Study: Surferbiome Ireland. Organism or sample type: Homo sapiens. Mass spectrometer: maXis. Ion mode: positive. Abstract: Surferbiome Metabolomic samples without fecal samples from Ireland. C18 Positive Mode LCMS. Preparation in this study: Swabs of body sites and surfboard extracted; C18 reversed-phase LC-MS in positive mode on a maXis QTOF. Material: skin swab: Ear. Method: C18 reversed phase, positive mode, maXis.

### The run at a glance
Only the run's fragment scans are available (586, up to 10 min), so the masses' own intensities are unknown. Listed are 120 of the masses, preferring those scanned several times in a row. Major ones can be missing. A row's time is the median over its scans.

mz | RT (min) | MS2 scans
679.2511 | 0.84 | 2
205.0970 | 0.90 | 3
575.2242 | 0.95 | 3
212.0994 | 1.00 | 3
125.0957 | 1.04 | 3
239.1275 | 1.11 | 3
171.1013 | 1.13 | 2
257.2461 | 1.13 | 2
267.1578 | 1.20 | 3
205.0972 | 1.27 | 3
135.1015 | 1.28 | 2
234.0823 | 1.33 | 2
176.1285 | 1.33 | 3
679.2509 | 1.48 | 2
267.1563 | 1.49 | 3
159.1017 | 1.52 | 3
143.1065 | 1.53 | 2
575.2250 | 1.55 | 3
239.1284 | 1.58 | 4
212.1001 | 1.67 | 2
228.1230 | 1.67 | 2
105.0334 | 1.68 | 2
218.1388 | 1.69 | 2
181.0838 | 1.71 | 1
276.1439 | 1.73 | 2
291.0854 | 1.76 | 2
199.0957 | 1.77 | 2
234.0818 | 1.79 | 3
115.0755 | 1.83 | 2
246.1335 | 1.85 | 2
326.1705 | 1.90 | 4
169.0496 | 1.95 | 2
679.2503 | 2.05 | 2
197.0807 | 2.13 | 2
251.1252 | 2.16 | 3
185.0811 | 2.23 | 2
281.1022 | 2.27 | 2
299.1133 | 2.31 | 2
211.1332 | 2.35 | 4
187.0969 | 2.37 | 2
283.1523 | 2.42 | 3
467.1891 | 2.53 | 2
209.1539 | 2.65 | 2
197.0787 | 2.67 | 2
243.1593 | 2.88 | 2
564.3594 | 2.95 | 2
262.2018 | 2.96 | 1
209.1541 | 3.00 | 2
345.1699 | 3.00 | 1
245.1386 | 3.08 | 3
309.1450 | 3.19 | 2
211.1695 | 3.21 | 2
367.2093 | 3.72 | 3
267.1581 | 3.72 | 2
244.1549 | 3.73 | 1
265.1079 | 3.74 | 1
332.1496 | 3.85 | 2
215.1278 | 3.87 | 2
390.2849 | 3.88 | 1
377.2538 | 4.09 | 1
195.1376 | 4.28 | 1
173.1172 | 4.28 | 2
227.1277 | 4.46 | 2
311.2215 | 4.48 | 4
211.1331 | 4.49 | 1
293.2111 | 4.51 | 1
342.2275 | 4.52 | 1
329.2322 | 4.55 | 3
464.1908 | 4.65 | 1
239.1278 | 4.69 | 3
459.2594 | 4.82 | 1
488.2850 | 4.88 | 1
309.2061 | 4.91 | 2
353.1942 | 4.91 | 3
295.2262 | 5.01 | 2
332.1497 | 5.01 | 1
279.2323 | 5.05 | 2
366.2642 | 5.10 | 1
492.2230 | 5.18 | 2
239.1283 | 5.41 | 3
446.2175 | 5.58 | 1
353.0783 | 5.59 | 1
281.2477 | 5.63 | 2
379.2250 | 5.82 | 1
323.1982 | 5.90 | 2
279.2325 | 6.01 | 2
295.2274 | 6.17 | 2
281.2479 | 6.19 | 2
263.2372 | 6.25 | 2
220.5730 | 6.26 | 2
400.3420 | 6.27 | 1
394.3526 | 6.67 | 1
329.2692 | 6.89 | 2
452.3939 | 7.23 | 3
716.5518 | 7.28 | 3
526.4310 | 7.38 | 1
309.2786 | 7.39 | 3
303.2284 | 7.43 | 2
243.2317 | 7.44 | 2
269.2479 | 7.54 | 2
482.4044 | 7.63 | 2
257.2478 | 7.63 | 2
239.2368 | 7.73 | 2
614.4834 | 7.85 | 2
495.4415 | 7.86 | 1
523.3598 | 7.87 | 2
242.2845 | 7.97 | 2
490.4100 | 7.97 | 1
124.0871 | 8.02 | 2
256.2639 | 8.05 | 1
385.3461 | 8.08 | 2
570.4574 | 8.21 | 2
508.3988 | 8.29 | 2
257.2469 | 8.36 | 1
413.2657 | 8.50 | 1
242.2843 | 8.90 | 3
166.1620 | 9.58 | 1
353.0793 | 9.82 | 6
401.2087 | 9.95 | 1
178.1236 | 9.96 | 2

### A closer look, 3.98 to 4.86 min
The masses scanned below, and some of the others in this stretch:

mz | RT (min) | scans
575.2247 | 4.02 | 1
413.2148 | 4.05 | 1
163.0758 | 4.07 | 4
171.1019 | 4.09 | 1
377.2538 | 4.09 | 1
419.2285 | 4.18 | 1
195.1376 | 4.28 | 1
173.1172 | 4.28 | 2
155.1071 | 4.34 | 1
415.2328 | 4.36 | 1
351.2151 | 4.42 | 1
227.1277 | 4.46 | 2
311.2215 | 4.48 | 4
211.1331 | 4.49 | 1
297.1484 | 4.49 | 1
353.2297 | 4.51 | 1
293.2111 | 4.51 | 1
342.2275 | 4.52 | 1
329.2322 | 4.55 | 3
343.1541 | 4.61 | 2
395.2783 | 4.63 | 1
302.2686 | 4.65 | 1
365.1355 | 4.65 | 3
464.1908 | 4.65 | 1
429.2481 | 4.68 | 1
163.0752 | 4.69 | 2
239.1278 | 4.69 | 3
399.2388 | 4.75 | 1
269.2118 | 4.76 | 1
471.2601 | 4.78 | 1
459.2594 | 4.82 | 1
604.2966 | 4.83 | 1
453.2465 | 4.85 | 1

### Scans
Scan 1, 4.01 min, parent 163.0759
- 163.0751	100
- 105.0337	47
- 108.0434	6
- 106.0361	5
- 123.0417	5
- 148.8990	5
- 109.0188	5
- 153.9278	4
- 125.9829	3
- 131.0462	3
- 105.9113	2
Ion C10H11O2+, likely [M+H]+ of C10H10O2; structure open. Estimated probability 0.82.
Assigned peaks: 163.0751 = C10H11O2+ precursor; 105.0337 = C7H5O+
Ranked candidates for C10H10O2 [M+H]+: 1-(7-methoxycyclohepta-1,3,4,6-tetraen-1-yl)ethanone, COC1=CC=C=CC=C1C(C)=O (0.16); 4-methylidene-3-prop-1-en-2-yloxycyclohexa-2,5-dien-1-one, C=C(C)OC1=CC(=O)C=CC1=C (0.15); Benzoylacetone, CC(=O)CC(=O)c1ccccc1 (0.14); Allyl benzoate, C=CCOC(=O)c1ccccc1 (0.11); other (0.44)

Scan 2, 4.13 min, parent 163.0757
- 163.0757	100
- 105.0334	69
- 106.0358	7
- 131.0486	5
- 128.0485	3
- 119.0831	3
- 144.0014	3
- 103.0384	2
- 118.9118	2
Ion formula C10H11O2+; adduct and structure open. This scan alone may not settle the call. Estimated probability 0.97.
Assigned peaks: 163.0757 = C10H11O2+ precursor; 131.0486 = C9H7O+; 105.0334 = C7H5O+
Ranked candidates: Allyl benzoate, C=CCOC(=O)c1ccccc1 as [M+H]+ (0.34); Benzoylacetone, CC(=O)CC(=O)c1ccccc1 as [M+H]+ (0.10); 3-hydroxypropyl benzoate, O=C(OCCCO)c1ccccc1 as [M+H-H2O]+ (0.05); other (0.51)

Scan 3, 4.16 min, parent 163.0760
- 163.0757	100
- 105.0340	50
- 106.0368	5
Ion formula C10H11O2+; adduct and structure open. This scan alone may not settle the call. Estimated probability 0.97.
Assigned peaks: 163.0757 = C10H11O2+ precursor; 105.0340 = C7H5O+
Ranked candidates for C10H10O2 [M+H]+: Benzoylacetone, CC(=O)CC(=O)c1ccccc1 (0.26); Allyl benzoate, C=CCOC(=O)c1ccccc1 (0.18); other (0.56)

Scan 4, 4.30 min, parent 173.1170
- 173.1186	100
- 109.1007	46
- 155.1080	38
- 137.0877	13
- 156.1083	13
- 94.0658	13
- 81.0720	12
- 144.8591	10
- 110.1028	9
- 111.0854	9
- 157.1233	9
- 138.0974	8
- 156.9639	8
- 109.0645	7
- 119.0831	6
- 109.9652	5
Best ion formula, uncertain: C9H17O3+.

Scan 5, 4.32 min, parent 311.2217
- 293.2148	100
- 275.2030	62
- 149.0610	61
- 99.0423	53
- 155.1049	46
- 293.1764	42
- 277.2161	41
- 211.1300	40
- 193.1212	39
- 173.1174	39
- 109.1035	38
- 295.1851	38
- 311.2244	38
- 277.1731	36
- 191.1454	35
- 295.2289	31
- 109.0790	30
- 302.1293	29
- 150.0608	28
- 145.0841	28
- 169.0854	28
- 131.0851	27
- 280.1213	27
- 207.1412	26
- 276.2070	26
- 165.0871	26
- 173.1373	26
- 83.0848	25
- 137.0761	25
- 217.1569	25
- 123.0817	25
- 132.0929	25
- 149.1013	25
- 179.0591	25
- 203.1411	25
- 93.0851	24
Best ion formula, uncertain: C18H31O4+. This scan alone may not settle the call. Some main peaks are unassigned, so the spectrum may be mixed.

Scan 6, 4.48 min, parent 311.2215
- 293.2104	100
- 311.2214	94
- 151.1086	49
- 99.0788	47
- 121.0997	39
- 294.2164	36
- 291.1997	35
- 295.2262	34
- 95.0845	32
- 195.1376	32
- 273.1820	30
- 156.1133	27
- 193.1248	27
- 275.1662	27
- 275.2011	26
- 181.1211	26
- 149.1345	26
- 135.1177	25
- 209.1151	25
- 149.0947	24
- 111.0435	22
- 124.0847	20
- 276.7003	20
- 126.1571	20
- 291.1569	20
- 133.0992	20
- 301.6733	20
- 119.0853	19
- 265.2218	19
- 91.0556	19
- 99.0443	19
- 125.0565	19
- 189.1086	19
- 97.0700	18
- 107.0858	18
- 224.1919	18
Ion formula C18H31O4+; adduct and structure open. This scan alone may not settle the call.

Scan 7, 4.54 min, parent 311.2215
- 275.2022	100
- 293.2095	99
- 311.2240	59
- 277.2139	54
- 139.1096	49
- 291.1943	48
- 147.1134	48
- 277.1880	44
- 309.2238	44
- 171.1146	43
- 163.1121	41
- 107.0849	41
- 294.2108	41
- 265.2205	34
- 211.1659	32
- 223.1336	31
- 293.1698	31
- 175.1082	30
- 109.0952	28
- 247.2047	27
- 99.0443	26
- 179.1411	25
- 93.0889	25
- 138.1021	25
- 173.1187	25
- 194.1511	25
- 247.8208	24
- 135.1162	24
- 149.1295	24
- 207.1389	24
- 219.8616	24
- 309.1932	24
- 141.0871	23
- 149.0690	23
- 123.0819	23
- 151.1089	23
Ion C18H31O4+, likely [M+H]+ of C18H30O4; structure open.

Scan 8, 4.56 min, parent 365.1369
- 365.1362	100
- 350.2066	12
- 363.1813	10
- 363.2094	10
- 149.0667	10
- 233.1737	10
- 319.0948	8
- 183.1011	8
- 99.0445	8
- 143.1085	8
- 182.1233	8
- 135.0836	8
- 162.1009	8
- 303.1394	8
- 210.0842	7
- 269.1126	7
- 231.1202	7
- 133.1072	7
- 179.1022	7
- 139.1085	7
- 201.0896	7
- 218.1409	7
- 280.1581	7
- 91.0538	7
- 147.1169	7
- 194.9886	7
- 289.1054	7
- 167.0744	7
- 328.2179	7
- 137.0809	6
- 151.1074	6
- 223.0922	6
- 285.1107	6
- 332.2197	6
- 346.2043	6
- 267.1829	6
Best ion formula, uncertain: C20H22NaO5+.

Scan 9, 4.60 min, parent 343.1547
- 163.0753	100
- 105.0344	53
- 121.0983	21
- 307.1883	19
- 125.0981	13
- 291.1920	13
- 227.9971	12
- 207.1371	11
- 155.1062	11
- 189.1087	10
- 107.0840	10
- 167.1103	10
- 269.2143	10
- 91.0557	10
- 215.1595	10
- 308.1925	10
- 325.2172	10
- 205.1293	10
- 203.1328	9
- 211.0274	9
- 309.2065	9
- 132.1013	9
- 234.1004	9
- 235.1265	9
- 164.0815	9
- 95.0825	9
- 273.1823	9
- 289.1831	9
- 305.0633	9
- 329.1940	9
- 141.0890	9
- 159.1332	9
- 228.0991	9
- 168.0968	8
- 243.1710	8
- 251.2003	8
[M+H]+ of C20H22O5; a weak lead is Di(propylene glycol) dibenzoate, CC(COCC(C)OC(=O)c1ccccc1)OC(=O)c1ccccc1 or something close to it. Estimated probability 0.57.
Assigned peaks: 207.1371 = C13H19O2+; 163.0753 = C10H11O2+; 155.1062 = C9H15O2+; 105.0344 = C7H5O+
Ranked candidates for C20H22O5 [M+H]+: Di(propylene glycol) dibenzoate, CC(COCC(C)OC(=O)c1ccccc1)OC(=O)c1ccccc1 (0.40); 2-(2-benzoyloxypropoxy)propyl benzoate, CC(COC(=O)c1ccccc1)OCC(C)OC(=O)c1ccccc1 (0.18); 3-(3-benzoyloxypropoxy)propyl benzoate, O=C(OCCCOCCCOC(=O)c1ccccc1)c1ccccc1 (0.09); other (0.33)

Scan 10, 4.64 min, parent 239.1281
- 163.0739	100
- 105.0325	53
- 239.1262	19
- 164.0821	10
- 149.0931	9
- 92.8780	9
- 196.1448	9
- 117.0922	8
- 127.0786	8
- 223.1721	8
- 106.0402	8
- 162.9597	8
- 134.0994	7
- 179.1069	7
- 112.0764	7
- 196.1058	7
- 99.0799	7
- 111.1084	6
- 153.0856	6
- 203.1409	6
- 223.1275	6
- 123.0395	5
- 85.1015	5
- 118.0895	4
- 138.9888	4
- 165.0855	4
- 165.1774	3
Ion formula C13H19O4+; adduct and structure open. This scan alone may not settle the call.

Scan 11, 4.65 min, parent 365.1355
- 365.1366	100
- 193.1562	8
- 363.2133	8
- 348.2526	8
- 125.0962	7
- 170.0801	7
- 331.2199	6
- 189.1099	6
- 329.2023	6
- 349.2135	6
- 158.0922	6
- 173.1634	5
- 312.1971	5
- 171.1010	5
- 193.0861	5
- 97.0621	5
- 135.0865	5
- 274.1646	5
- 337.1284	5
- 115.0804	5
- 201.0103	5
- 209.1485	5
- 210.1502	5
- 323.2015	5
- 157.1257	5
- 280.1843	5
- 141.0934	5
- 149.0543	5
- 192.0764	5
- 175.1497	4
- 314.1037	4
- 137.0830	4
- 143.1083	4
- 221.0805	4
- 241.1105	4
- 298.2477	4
Best ion formula, uncertain: C20H22NaO5+. This ion alone may not settle the call.

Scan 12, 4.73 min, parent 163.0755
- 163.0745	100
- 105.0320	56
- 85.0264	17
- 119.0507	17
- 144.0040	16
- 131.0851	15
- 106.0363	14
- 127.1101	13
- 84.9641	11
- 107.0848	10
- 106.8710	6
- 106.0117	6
Ion formula C10H11O2+; adduct and structure open. This scan alone may not settle the call.

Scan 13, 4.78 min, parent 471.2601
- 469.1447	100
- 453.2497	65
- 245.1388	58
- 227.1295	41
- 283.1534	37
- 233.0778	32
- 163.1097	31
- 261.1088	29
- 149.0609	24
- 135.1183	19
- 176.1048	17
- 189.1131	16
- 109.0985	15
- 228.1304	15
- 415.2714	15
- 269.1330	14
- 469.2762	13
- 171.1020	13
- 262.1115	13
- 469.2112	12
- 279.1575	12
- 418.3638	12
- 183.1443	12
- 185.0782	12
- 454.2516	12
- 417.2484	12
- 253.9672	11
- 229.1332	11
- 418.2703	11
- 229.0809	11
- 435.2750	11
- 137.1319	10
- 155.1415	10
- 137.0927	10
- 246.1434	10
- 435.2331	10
Mass differences fit H2O to 453.2497. Fragments with one fitting formula: 171.1020 C9H15O3+, 137.1319 C10H17+.

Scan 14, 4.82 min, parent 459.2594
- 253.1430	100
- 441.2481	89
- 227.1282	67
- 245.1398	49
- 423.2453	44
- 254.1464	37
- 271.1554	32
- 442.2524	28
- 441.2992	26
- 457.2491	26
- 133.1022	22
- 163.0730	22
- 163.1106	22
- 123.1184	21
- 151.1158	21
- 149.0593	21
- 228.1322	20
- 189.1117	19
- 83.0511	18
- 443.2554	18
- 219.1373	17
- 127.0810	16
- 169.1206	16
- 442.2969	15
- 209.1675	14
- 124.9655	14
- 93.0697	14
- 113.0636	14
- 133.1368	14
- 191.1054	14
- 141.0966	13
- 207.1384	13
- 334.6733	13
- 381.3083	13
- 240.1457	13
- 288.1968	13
Mass differences fit H2O to 441.2481. Fragments with one fitting formula: 133.1022 C10H13+, 93.0697 C7H9+.

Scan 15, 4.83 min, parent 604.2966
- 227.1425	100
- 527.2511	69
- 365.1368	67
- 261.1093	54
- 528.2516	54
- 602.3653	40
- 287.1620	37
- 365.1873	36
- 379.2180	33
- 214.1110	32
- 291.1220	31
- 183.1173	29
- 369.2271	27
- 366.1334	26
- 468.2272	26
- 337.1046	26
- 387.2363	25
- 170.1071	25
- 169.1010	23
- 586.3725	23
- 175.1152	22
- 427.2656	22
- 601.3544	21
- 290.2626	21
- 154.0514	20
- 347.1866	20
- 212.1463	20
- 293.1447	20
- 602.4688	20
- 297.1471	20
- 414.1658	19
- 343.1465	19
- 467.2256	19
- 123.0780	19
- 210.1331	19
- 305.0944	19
Best ion formula, uncertain: C28H46NO13+. This ion alone may not settle the call.

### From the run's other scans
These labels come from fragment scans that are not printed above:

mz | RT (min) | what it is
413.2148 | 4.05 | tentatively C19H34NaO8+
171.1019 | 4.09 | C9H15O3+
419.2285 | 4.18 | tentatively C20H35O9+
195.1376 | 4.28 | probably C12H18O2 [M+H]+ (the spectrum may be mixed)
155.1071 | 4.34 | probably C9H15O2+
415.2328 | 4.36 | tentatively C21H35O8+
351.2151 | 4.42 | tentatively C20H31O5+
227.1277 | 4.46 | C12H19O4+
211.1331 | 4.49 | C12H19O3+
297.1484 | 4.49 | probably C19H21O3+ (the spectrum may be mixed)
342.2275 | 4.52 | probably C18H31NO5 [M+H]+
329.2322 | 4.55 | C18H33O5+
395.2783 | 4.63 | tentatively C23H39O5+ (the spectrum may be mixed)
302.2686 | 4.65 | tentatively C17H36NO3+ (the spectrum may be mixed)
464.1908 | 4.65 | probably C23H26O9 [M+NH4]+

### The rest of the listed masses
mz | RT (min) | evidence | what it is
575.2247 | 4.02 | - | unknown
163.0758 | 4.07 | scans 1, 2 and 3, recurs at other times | probably C10H10O2 [M+H]+ (perhaps background, or a peak's tail)
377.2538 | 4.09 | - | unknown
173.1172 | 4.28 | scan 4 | tentatively C9H17O3+
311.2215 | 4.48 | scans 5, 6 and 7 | probably C18H30O4 [M+H]+
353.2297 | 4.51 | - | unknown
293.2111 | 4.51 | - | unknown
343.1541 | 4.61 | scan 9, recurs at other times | tentatively Di(propylene glycol) dibenzoate or an isomer, C20H22O5 [M+H]+, usually a lab contaminant (perhaps background, or a peak's tail)
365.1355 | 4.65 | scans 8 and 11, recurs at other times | tentatively C20H22NaO5+ (perhaps background, or a peak's tail)
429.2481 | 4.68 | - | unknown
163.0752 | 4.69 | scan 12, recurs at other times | probably C10H11O2+ (perhaps background, or a peak's tail)
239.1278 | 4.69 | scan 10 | probably C13H19O4+
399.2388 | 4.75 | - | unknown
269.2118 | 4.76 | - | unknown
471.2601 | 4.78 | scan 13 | unknown
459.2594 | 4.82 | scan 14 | unknown
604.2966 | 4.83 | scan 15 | tentatively C28H46NO13+
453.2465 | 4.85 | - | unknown